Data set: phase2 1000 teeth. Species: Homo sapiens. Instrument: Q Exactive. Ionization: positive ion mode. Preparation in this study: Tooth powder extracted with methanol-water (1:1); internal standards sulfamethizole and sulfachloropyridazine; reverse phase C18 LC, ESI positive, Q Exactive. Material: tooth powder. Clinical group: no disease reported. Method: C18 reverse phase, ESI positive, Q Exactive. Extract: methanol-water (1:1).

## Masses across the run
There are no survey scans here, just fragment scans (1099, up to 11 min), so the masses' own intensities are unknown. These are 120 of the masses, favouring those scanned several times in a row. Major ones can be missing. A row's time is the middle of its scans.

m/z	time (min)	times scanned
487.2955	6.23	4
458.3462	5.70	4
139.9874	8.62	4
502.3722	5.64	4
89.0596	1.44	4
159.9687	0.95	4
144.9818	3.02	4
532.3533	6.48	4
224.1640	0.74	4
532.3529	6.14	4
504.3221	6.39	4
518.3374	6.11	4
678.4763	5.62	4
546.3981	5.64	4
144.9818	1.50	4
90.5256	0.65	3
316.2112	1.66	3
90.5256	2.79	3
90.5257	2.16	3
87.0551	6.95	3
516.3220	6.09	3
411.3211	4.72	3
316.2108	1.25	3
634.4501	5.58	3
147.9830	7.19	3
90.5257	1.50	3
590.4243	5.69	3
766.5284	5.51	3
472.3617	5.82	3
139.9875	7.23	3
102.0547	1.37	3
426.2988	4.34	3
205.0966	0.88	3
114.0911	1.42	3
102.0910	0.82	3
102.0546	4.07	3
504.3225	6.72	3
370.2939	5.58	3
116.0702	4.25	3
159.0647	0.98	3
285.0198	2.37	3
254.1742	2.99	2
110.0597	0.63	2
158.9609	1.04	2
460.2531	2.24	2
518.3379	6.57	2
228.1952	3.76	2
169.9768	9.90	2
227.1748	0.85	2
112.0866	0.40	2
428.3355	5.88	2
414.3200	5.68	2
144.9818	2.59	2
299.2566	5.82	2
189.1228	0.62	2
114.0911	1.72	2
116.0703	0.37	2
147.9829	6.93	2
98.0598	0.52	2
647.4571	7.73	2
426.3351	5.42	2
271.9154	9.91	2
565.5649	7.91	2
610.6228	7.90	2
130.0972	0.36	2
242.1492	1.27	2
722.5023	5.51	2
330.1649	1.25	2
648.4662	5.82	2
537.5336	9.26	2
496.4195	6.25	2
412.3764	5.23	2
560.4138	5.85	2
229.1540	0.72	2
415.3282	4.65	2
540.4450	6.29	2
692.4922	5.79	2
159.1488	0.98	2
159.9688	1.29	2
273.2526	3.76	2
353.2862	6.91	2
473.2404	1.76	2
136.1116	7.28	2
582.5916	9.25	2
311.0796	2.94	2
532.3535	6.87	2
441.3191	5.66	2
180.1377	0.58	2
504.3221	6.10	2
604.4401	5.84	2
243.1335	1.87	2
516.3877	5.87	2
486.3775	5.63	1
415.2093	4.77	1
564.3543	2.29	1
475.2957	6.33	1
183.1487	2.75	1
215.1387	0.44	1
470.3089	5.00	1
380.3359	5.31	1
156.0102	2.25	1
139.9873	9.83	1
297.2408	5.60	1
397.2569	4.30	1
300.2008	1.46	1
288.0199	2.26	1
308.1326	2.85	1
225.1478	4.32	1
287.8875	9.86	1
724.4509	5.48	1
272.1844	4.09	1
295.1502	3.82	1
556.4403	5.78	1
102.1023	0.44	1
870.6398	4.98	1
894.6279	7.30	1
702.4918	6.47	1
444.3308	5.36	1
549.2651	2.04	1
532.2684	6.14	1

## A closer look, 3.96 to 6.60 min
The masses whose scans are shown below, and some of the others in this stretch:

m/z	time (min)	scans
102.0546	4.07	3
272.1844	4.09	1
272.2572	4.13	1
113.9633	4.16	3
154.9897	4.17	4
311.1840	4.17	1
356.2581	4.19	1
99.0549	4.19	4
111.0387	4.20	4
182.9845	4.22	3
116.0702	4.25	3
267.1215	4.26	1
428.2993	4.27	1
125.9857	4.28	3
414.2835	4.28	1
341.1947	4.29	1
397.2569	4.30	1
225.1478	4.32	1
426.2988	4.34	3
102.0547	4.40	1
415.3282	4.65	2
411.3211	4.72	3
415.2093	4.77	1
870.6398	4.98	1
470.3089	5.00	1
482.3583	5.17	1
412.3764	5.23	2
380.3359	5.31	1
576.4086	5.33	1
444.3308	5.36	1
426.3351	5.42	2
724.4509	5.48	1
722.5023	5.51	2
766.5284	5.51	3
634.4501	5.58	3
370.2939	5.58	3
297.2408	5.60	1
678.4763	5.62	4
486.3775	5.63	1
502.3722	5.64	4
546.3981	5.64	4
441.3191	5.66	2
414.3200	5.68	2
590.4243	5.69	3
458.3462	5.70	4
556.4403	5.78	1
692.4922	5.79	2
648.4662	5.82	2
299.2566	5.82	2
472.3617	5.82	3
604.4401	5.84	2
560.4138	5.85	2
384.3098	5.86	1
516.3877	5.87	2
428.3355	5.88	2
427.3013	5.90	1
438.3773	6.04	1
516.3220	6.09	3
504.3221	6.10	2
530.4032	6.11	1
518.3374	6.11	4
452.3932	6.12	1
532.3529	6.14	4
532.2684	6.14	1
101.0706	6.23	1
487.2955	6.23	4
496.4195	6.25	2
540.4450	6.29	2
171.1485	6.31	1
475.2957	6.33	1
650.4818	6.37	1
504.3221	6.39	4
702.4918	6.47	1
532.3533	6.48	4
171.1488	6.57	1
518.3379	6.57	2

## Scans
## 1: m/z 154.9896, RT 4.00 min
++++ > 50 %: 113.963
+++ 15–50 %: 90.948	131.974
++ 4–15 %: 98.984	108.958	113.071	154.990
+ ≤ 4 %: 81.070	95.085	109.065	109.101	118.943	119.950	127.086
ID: Likely inorganic or metal-containing ion. (p = 0.80)

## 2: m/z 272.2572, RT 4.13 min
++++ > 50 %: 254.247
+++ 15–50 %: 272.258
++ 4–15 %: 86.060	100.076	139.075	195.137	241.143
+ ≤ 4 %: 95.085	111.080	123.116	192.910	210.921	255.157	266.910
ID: C16H34NO2+; most likely C16H33NO2 as [M+H]+. No structure assigned. (p = 0.78).
Annotated peaks: m/z 86.060 C4H8NO+ | m/z 100.076 C5H10NO+ | m/z 254.247 C16H32NO+ loss of H2O | m/z 272.258 C16H34NO2+ precursor
Structure candidates for C16H33NO2 [M+H]+, most likely first: CCCCCCCCCCCCN1CCOC(O)C1 (in silico) (11%) | not listed (89%)

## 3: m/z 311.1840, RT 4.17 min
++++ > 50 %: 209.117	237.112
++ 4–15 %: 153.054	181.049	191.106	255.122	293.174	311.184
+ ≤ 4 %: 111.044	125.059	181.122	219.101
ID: C17H27O5+; most likely C17H26O5 as [M+H]+. No structure assigned. (p = 0.83).
Annotated peaks: m/z 153.054 C8H9O3+ | m/z 181.049 C9H9O4+ | m/z 191.106 C12H15O2+ | m/z 209.117 C12H17O3+ | m/z 237.112 C13H17O4+ loss of C4H10O | m/z 255.122 C13H19O5+ loss of C4H8 | m/z 293.174 C17H25O4+ loss of H2O | m/z 311.184 C17H27O5+ precursor

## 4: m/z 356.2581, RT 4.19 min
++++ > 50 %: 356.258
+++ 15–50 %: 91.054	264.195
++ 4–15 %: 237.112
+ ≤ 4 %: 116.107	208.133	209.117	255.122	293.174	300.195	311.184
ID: Tentative composition C23H34NO2+. (p = 0.75). Likely class: Benzene and substituted derivatives. This scan alone may not settle the call.
Annotated peaks: m/z 91.054 C7H7+ | m/z 116.107 C6H14NO+ | m/z 264.195 C16H26NO2+ loss of C7H8 | m/z 300.195 C19H26NO2+ loss of C4H8 | m/z 356.258 C23H34NO2+ precursor
Structure candidates for C23H34NO2 [M]+, most likely first: CC(C)(C)c1ccc(OCCOCC[N+](C)(C)Cc2ccccc2)cc1 (12%) | not listed (88%)

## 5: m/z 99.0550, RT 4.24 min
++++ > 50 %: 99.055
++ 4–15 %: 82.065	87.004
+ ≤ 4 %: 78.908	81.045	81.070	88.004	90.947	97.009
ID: C4H7N2O+; most likely C4H6N2O as [M+H]+. No structure assigned.

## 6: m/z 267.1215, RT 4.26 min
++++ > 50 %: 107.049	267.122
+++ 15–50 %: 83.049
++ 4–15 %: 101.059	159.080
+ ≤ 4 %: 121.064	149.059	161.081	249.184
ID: Composition C14H19O5+; not identified further. (p = 0.99).
Annotated peaks: m/z 83.049 C5H7O+ | m/z 101.059 C5H9O2+ | m/z 107.049 C7H7O+ | m/z 159.080 C11H11O+ | m/z 267.122 C14H19O5+ precursor

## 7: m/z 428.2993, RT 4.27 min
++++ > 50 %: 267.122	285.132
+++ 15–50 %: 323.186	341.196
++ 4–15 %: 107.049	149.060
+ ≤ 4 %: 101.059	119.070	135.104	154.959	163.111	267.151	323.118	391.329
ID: Ranked ion formulas (unconfirmed): C23H42NO6+ 0.18. By mass alone: 107.049 C7H7O+.

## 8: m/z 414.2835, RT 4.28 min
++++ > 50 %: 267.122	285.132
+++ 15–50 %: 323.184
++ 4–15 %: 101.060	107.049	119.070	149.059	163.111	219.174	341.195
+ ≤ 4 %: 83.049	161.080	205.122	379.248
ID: Composition C22H40NO6+; not identified further. Much of the strong signal is not assigned to this ion.

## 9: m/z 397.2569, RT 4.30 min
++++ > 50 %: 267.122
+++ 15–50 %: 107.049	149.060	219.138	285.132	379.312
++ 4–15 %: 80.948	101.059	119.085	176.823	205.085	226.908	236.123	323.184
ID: Tentatively CC(C)(C)c1cc(CCC(=O)OCC(CO)(CO)CO)cc(C(C)(C)C)c1O (C22H36O6, [M+H]+). This scan alone may not settle the call. (p = 0.58).
Annotated peaks: m/z 101.059 C5H9O2+ | m/z 107.049 C7H7O+ | m/z 119.085 C9H11+ | m/z 149.060 C9H9O2+ | m/z 205.085 C12H13O3+ | m/z 219.138 C14H19O2+ | m/z 267.122 C14H19O5+ | m/z 285.132 C14H21O6+ | m/z 323.184 C18H27O5+ loss of C4H10O
Structure candidates for C22H36O6 [M+H]+, most likely first: CC(C)(C)c1cc(CCC(=O)OCC(CO)(CO)CO)cc(C(C)(C)C)c1O (58%) | CC(C)(C)c1cc(CCC(=O)C(O)C(CO)(CO)CO)cc(C(C)(C)C)c1O (3%) | not listed (39%)

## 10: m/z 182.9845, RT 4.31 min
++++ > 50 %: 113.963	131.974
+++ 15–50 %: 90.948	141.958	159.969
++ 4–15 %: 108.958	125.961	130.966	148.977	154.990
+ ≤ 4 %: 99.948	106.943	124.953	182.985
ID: Probably not a sample metabolite as such: iron adduct ion, FeC5H7N2O2+. (p = 0.91)

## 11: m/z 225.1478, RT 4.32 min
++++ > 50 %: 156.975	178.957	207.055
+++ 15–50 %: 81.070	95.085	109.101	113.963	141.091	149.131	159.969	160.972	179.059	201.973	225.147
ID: C13H21O3+; most likely C13H20O3 as [M+H]+. No structure assigned.

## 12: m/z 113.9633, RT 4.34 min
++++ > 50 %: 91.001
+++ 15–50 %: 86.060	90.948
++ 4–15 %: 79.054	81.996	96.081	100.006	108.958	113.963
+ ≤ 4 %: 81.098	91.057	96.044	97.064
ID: Not annotated.

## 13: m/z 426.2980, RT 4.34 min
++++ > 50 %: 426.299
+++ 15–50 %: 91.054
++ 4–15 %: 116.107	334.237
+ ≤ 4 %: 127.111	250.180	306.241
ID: C27H40NO3+; most likely C27H40NO3 as [M]+. No structure assigned. (p = 0.76).
Annotated peaks: m/z 91.054 C7H7+ | m/z 116.107 C6H14NO+ | m/z 250.180 C15H24NO2+ | m/z 306.241 C19H32NO2+ | m/z 334.237 C20H32NO3+ loss of C7H8 | m/z 426.299 C27H40NO3+ precursor

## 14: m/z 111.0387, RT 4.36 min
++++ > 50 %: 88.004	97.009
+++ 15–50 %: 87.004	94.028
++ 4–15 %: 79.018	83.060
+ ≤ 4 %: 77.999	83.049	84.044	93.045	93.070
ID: No confident match or formula.

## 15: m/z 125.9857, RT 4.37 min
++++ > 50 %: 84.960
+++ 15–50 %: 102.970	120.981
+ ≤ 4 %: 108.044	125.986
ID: Probably not a sample metabolite as such: calcium adduct ion, CaC3H4NO2+. (p = 0.65)

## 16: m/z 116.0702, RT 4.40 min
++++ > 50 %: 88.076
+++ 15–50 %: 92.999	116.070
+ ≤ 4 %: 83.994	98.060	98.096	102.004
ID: C5H10NO2+; most likely C5H9NO2 as [M+H]+. No structure assigned. (p = 0.87).
Annotated peaks: m/z 88.076 C4H10NO+ loss of CO | m/z 116.070 C5H10NO2+ precursor

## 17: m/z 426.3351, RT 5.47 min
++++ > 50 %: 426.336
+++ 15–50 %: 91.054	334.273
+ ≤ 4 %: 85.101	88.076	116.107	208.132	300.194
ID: Composition C28H44NO2+; not identified further. (p = 1.00). Likely class: Benzene and substituted derivatives.
Annotated peaks: m/z 85.101 C6H13+ | m/z 91.054 C7H7+ | m/z 116.107 C6H14NO+ | m/z 300.194 C19H26NO2+ | m/z 334.273 C21H36NO2+ loss of C7H8 | m/z 426.336 C28H44NO2+ precursor

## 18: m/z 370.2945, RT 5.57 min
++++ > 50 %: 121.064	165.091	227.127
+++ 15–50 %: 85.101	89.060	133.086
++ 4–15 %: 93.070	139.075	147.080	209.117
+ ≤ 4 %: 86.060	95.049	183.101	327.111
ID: C21H40NO4+; most likely C21H36O4 as [M+NH4]+. No structure assigned. (p = 0.99). Likely class: Phenol ethers.
Annotated peaks: m/z 85.101 C6H13+ | m/z 93.070 C7H9+ | m/z 121.064 C8H9O+ | m/z 139.075 C8H11O2+ | m/z 147.080 C10H11O+ | m/z 165.091 C10H13O2+ | m/z 227.127 C12H19O4+
Structure candidates for C21H36O4 [M+NH4]+, most likely first: CCCCCCC(C)(C)c1ccc(OCCOCCOCCO)cc1 (29%) | not listed (71%)

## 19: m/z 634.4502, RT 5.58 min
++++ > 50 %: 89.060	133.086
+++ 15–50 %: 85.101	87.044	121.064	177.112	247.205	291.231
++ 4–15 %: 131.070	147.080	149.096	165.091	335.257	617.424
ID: Nonoxynol-9, C33H60O10, [M+NH4]+, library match (level 2). SMILES CCCCCCCCCc1ccc(OCCOCCOCCOCCOCCOCCOCCOCCOCCO)cc1. (Benzenoids / Phenol ethers).
Annotated peaks: m/z 85.101 C6H13+ (piece *CCCCCC) | m/z 87.044 C4H7O2+ | m/z 89.060 C4H9O2+ (piece *CCOCCO) | m/z 121.064 C8H9O+ | m/z 131.070 C6H11O3+ | m/z 133.086 C6H13O3+ (piece *CCOCCOCCO) | m/z 147.080 C10H11O+ | m/z 149.096 C10H13O+ | m/z 165.091 C10H13O2+ | m/z 177.112 C8H17O4+ (piece *CCOCCOCCOCCO) | m/z 247.205 C17H27O+ (piece *CCOc1ccc(CCCCCCCCC)cc1) | m/z 291.231 C19H31O2+ (piece *CCOCCOc1ccc(CCCCCCCCC)cc1) | m/z 335.257 C21H35O3+ (piece *CCOCCOCCOc1ccc(CCCCCCCCC)cc1) | m/z 617.424 C33H61O10+ loss of NH3

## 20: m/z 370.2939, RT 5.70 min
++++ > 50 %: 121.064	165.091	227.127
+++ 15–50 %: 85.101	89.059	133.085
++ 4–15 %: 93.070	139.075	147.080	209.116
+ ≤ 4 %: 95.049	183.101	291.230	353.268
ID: C21H40NO4+; most likely C21H36O4 as [M+NH4]+. No structure assigned. (p = 0.99). Likely class: Phenol ethers.
Annotated peaks: m/z 85.101 C6H13+ | m/z 93.070 C7H9+ | m/z 121.064 C8H9O+ | m/z 139.075 C8H11O2+ | m/z 147.080 C10H11O+ | m/z 165.091 C10H13O2+ | m/z 227.127 C12H19O4+
Structure candidates for C21H36O4 [M+NH4]+, most likely first: CCCCCCC(C)(C)c1ccc(OCCOCCOCCO)cc1 (29%) | not listed (71%)

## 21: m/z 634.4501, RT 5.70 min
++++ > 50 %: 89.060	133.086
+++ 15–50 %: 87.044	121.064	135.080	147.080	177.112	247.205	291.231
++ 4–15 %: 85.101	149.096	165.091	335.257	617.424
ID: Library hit: Nonoxynol-9; C33H60O10; [M+NH4]+; CCCCCCCCCc1ccc(OCCOCCOCCOCCOCCOCCOCCOCCOCCO)cc1.
Annotated peaks: m/z 85.101 C6H13+ (piece *CCCCCC) | m/z 87.044 C4H7O2+ | m/z 89.060 C4H9O2+ (piece *CCOCCO) | m/z 121.064 C8H9O+ | m/z 133.086 C6H13O3+ (piece *CCOCCOCCO) | m/z 135.080 C9H11O+ | m/z 147.080 C10H11O+ | m/z 149.096 C10H13O+ | m/z 165.091 C10H13O2+ | m/z 177.112 C8H17O4+ (piece *CCOCCOCCOCCO) | m/z 247.205 C17H27O+ (piece *CCOc1ccc(CCCCCCCCC)cc1) | m/z 291.231 C19H31O2+ (piece *CCOCCOc1ccc(CCCCCCCCC)cc1) | m/z 335.257 C21H35O3+ (piece *CCOCCOCCOc1ccc(CCCCCCCCC)cc1) | m/z 617.424 C33H61O10+ loss of NH3

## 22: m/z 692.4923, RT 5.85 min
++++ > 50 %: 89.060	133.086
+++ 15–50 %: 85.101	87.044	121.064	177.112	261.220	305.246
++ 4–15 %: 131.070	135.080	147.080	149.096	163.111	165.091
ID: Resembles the [M+NH4]+ spectrum of Nonoxynol-9 (CCCCCCCCCc1ccc(OCCOCCOCCOCCOCCOCCOCCOCCOCCO)cc1, m/z 634.4525); the precursor differs by +C3H6O. 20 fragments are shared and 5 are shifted. Ion C36H70NO11+, neutral C36H66O11. The formula is firmer than the structure.
Annotated peaks: m/z 85.101 C6H13+ | m/z 87.044 C4H7O2+ | m/z 89.060 C4H9O2+ | m/z 121.064 C8H9O+ | m/z 131.070 C6H11O3+ | m/z 133.086 C6H13O3+ | m/z 135.080 C9H11O+ | m/z 147.080 C10H11O+ | m/z 149.096 C10H13O+ | m/z 163.111 C11H15O+ | m/z 165.091 C10H13O2+ | m/z 177.112 C8H17O4+ | m/z 305.246 C20H33O2+

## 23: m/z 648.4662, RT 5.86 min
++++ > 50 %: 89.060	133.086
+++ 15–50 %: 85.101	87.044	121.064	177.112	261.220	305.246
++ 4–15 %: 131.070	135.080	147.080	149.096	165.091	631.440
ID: Level 3: related to the [M+NH4]+ ion of Nonoxynol-9, CCCCCCCCCc1ccc(OCCOCCOCCOCCOCCOCCOCCOCCOCCO)cc1, with +CH2 (+14.0157 Da). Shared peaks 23, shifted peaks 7. Ion C34H66NO10+, neutral C34H62O10. Probably one more CH2 (methylated form or homolog); the site is not known.
Annotated peaks: m/z 85.101 C6H13+ | m/z 87.044 C4H7O2+ | m/z 121.064 C8H9O+ | m/z 131.070 C6H11O3+ | m/z 135.080 C9H11O+ | m/z 147.080 C10H11O+ | m/z 149.096 C10H13O+ | m/z 165.091 C10H13O2+ | m/z 261.220 C18H29O+ | m/z 305.246 C20H33O2+ | m/z 631.440 C34H63O10+ loss of NH3

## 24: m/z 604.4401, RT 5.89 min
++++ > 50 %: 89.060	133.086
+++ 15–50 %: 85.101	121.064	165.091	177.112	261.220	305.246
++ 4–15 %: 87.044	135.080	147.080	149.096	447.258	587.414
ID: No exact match. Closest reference: Nonoxynol-9, CCCCCCCCCc1ccc(OCCOCCOCCOCCOCCOCCOCCOCCOCCO)cc1 ([M+NH4]+ 634.4525), shifted by -30.0106 (-CH2O). 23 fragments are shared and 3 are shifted. Formula C32H58O9, [M+NH4]+. The scaffold is a hypothesis.
Annotated peaks: m/z 85.101 C6H13+ | m/z 87.044 C4H7O2+ | m/z 121.064 C8H9O+ | m/z 135.080 C9H11O+ | m/z 147.080 C10H11O+ | m/z 149.096 C10H13O+ | m/z 165.091 C10H13O2+ | m/z 261.220 C18H29O+ | m/z 305.246 C20H33O2+ | m/z 587.414 C32H59O9+ loss of NH3

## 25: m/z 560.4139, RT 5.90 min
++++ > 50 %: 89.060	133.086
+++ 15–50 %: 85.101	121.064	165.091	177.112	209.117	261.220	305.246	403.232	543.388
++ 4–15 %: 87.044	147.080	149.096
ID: C30H58NO8+; most likely C30H54O8 as [M+NH4]+. No structure assigned. (p = 0.99).
Annotated peaks: m/z 85.101 C6H13+ | m/z 87.044 C4H7O2+ | m/z 121.064 C8H9O+ | m/z 147.080 C10H11O+ | m/z 149.096 C10H13O+ | m/z 165.091 C10H13O2+ | m/z 209.117 C12H17O3+ | m/z 261.220 C18H29O+ | m/z 305.246 C20H33O2+ | m/z 403.232 C20H35O8+ | m/z 543.388 C30H55O8+ loss of NH3

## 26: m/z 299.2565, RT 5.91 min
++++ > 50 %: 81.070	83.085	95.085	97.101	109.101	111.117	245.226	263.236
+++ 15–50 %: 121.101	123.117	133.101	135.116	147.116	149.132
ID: Composition C18H35O3+; not identified further. (p = 1.00).
Annotated peaks: m/z 81.070 C6H9+ | m/z 83.085 C6H11+ | m/z 95.085 C7H11+ | m/z 97.101 C7H13+ | m/z 109.101 C8H13+ | m/z 111.117 C8H15+ | m/z 121.101 C9H13+ | m/z 123.117 C9H15+ | m/z 133.101 C10H13+ | m/z 135.116 C10H15+ | m/z 147.116 C11H15+ | m/z 149.132 C11H17+ | m/z 245.226 C18H29+ loss of 3 H2O | m/z 263.236 C18H31O+ loss of 2 H2O

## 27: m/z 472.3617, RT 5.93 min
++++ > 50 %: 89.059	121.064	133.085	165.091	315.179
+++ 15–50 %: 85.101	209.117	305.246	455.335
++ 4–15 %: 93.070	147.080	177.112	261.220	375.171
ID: C26H50NO6+; most likely C26H46O6 as [M+NH4]+. No structure assigned. (p = 0.99).
Annotated peaks: m/z 85.101 C6H13+ | m/z 93.070 C7H9+ | m/z 121.064 C8H9O+ | m/z 147.080 C10H11O+ | m/z 165.091 C10H13O2+ | m/z 209.117 C12H17O3+ | m/z 315.179 C16H27O6+ | m/z 455.335 C26H47O6+ loss of NH3

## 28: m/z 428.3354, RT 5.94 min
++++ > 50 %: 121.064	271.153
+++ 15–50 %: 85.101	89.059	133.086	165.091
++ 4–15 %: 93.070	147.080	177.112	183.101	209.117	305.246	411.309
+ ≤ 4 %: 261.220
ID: C24H46NO5+; most likely C24H42O5 as [M+NH4]+. No structure assigned. (p = 0.98).
Annotated peaks: m/z 85.101 C6H13+ | m/z 93.070 C7H9+ | m/z 121.064 C8H9O+ | m/z 147.080 C10H11O+ | m/z 165.091 C10H13O2+ | m/z 183.101 C10H15O3+ | m/z 209.117 C12H17O3+ | m/z 271.153 C14H23O5+ | m/z 411.309 C24H43O5+ loss of NH3

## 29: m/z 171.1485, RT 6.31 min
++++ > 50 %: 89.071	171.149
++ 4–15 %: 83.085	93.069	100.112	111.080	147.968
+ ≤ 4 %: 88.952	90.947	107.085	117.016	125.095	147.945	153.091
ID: C9H19N2O+; most likely C9H18N2O as [M+H]+. No structure assigned. (p = 0.92).
Annotated peaks: m/z 83.085 C6H11+ loss of C3H8N2O | m/z 89.071 C3H9N2O+ loss of C6H10 | m/z 93.069 C7H9+ | m/z 100.112 C6H14N+ loss of C3H5NO | m/z 111.080 C7H11O+ loss of C2H8N2 | m/z 171.149 C9H19N2O+ precursor

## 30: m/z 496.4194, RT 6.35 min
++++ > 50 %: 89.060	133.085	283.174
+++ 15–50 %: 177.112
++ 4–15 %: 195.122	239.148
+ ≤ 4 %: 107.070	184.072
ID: C26H58NO7+; most likely C26H54O7 as [M+NH4]+. No structure assigned. (p = 0.92). Likely class: Organooxygen compounds.
Annotated peaks: m/z 195.122 C8H19O5+ | m/z 239.148 C10H23O6+ | m/z 283.174 C12H27O7+

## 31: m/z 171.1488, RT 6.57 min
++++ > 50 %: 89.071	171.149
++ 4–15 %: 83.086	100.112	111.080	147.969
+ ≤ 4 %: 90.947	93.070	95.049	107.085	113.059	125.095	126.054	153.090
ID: C9H19N2O+; most likely C9H18N2O as [M+H]+. No structure assigned. (p = 0.95).
Annotated peaks: m/z 83.086 C6H11+ loss of C3H8N2O | m/z 89.071 C3H9N2O+ loss of C6H10 | m/z 100.112 C6H14N+ loss of C3H5NO | m/z 111.080 C7H11O+ loss of C2H8N2 | m/z 171.149 C9H19N2O+ precursor
Structure candidates for C9H18N2O [M+H]+, most likely first: 1-Cyclohexyl-3-ethylurea, CCNC(=O)NC1CCCCC1 (23%) | 2-amino-N-cyclohexylpropanamide, CC(N)C(=O)NC1CCCCC1 (7%) | not listed (70%)

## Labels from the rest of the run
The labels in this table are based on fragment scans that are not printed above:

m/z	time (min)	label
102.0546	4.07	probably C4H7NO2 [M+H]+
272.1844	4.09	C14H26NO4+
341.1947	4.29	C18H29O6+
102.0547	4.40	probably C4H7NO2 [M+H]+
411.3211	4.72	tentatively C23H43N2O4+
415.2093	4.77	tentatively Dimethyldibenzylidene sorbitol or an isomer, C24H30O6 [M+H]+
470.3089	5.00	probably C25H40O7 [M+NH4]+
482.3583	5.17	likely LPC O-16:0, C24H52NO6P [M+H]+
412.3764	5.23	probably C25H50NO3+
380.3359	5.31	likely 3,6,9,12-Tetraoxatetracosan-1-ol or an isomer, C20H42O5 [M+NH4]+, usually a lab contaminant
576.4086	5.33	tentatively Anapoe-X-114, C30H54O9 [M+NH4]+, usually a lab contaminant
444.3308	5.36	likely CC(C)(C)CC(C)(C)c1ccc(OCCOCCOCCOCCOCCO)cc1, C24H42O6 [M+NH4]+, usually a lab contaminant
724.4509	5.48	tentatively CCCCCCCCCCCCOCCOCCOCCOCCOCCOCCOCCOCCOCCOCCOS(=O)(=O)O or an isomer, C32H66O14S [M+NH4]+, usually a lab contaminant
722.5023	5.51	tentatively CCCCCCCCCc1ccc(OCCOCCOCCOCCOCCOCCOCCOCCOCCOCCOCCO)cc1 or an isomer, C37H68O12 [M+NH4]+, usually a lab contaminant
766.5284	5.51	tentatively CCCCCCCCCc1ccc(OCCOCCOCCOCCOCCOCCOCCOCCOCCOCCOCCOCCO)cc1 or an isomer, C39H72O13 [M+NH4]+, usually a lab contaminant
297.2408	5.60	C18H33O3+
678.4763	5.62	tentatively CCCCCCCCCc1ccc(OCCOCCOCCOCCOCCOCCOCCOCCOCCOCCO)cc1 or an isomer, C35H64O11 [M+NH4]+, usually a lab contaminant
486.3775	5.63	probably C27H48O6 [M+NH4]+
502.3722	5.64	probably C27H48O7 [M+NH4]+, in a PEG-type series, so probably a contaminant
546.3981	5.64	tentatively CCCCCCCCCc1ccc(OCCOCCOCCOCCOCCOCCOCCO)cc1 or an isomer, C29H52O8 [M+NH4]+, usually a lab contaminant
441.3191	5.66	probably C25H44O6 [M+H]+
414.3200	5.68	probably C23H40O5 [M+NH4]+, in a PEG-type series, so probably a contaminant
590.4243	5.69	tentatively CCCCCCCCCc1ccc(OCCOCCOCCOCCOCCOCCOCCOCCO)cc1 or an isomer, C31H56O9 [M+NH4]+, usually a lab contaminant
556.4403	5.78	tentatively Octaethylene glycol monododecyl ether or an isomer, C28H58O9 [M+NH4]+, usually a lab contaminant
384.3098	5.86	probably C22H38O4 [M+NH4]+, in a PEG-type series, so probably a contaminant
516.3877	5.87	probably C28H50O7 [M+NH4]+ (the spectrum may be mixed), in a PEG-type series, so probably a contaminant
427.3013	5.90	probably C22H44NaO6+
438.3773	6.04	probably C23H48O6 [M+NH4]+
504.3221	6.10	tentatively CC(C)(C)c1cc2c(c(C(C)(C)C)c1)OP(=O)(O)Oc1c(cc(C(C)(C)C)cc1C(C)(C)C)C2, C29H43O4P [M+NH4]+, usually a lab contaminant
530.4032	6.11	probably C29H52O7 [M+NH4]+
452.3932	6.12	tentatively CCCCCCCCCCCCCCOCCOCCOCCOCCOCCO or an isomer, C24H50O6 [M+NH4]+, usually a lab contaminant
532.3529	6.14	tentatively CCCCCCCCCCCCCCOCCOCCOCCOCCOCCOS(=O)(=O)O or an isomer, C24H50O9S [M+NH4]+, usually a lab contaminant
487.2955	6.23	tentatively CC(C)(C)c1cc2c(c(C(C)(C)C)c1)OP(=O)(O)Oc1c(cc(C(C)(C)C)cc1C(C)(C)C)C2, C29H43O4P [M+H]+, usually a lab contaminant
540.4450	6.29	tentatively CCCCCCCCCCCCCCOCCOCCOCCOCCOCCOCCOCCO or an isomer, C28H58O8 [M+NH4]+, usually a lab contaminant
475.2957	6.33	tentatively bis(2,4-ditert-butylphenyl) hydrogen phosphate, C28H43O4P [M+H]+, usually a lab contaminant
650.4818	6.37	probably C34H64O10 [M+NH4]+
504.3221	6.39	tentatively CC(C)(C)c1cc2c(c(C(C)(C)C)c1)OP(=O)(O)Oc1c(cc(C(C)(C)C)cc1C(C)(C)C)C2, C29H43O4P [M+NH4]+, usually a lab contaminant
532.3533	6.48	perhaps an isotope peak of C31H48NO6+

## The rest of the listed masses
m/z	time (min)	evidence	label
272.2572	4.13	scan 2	probably C16H33NO2 [M+H]+
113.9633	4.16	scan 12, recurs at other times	unknown (perhaps background, or a peak's tail)
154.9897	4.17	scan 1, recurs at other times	probably an inorganic or metal-containing ion (perhaps background, or a peak's tail)
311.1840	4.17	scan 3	probably C17H26O5 [M+H]+
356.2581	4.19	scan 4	tentatively C23H34NO2+
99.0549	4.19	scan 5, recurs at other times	probably C4H6N2O [M+H]+ (perhaps background, or a peak's tail)
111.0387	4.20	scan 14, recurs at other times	unknown (perhaps background, or a peak's tail)
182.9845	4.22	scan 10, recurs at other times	probably an iron adduct ion (perhaps background, or a peak's tail)
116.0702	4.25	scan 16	probably C5H9NO2 [M+H]+
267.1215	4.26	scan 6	C14H19O5+
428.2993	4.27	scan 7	unknown
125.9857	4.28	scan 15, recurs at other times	probably a calcium adduct ion (perhaps background, or a peak's tail)
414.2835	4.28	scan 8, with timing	probably [M+NH4]+ of the molecule that gives 397.2569 (C22H36O6), usually a lab contaminant
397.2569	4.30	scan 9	tentatively CC(C)(C)c1cc(CCC(=O)OCC(CO)(CO)CO)cc(C(C)(C)C)c1O, C22H36O6 [M+H]+, usually a lab contaminant
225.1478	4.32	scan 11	probably C13H20O3 [M+H]+
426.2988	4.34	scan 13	probably C27H40NO3 [M]+
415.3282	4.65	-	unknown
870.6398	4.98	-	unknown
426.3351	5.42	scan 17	C28H44NO2+
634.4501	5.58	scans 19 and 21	putatively Nonoxynol-9, C33H60O10 [M+NH4]+, usually a lab contaminant
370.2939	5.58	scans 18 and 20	probably C21H36O4 [M+NH4]+, in a PEG-type series, so probably a contaminant
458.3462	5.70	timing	probably [M+NH4]+ of the molecule that gives 441.3191 (C25H44O6)
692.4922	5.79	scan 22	probably C36H66O11 [M+NH4]+, in a PEG-type series, so probably a contaminant
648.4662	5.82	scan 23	probably C34H62O10 [M+NH4]+, in a PEG-type series, so probably a contaminant
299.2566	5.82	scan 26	C18H35O3+
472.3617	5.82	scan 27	probably C26H46O6 [M+NH4]+, in a PEG-type series, so probably a contaminant
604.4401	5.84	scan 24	probably C32H58O9 [M+NH4]+, in a PEG-type series, so probably a contaminant
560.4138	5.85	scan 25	probably C30H54O8 [M+NH4]+, in a PEG-type series, so probably a contaminant
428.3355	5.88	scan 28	probably C24H42O5 [M+NH4]+, in a PEG-type series, so probably a contaminant
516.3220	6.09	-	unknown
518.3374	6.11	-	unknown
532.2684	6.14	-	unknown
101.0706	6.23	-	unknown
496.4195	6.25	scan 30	probably C26H54O7 [M+NH4]+
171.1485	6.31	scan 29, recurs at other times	probably C9H18N2O [M+H]+ (perhaps background, or a peak's tail)
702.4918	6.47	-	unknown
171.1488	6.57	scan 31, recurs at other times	probably C9H18N2O [M+H]+ (perhaps background, or a peak's tail)
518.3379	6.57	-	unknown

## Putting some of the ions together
- At 4.30 min, 2 masses probably come from one molecule, tentatively CC(C)(C)c1cc(CCC(=O)OCC(CO)(CO)CO)cc(C(C)(C)C)c1O (C22H36O6), usually a lab contaminant: 397.2569 [M+H]+ and 414.2835 [M+NH4]+.
- At 5.66 min, 2 masses probably come from one molecule, C25H44O6: 441.3191 [M+H]+ and 458.3462 [M+NH4]+.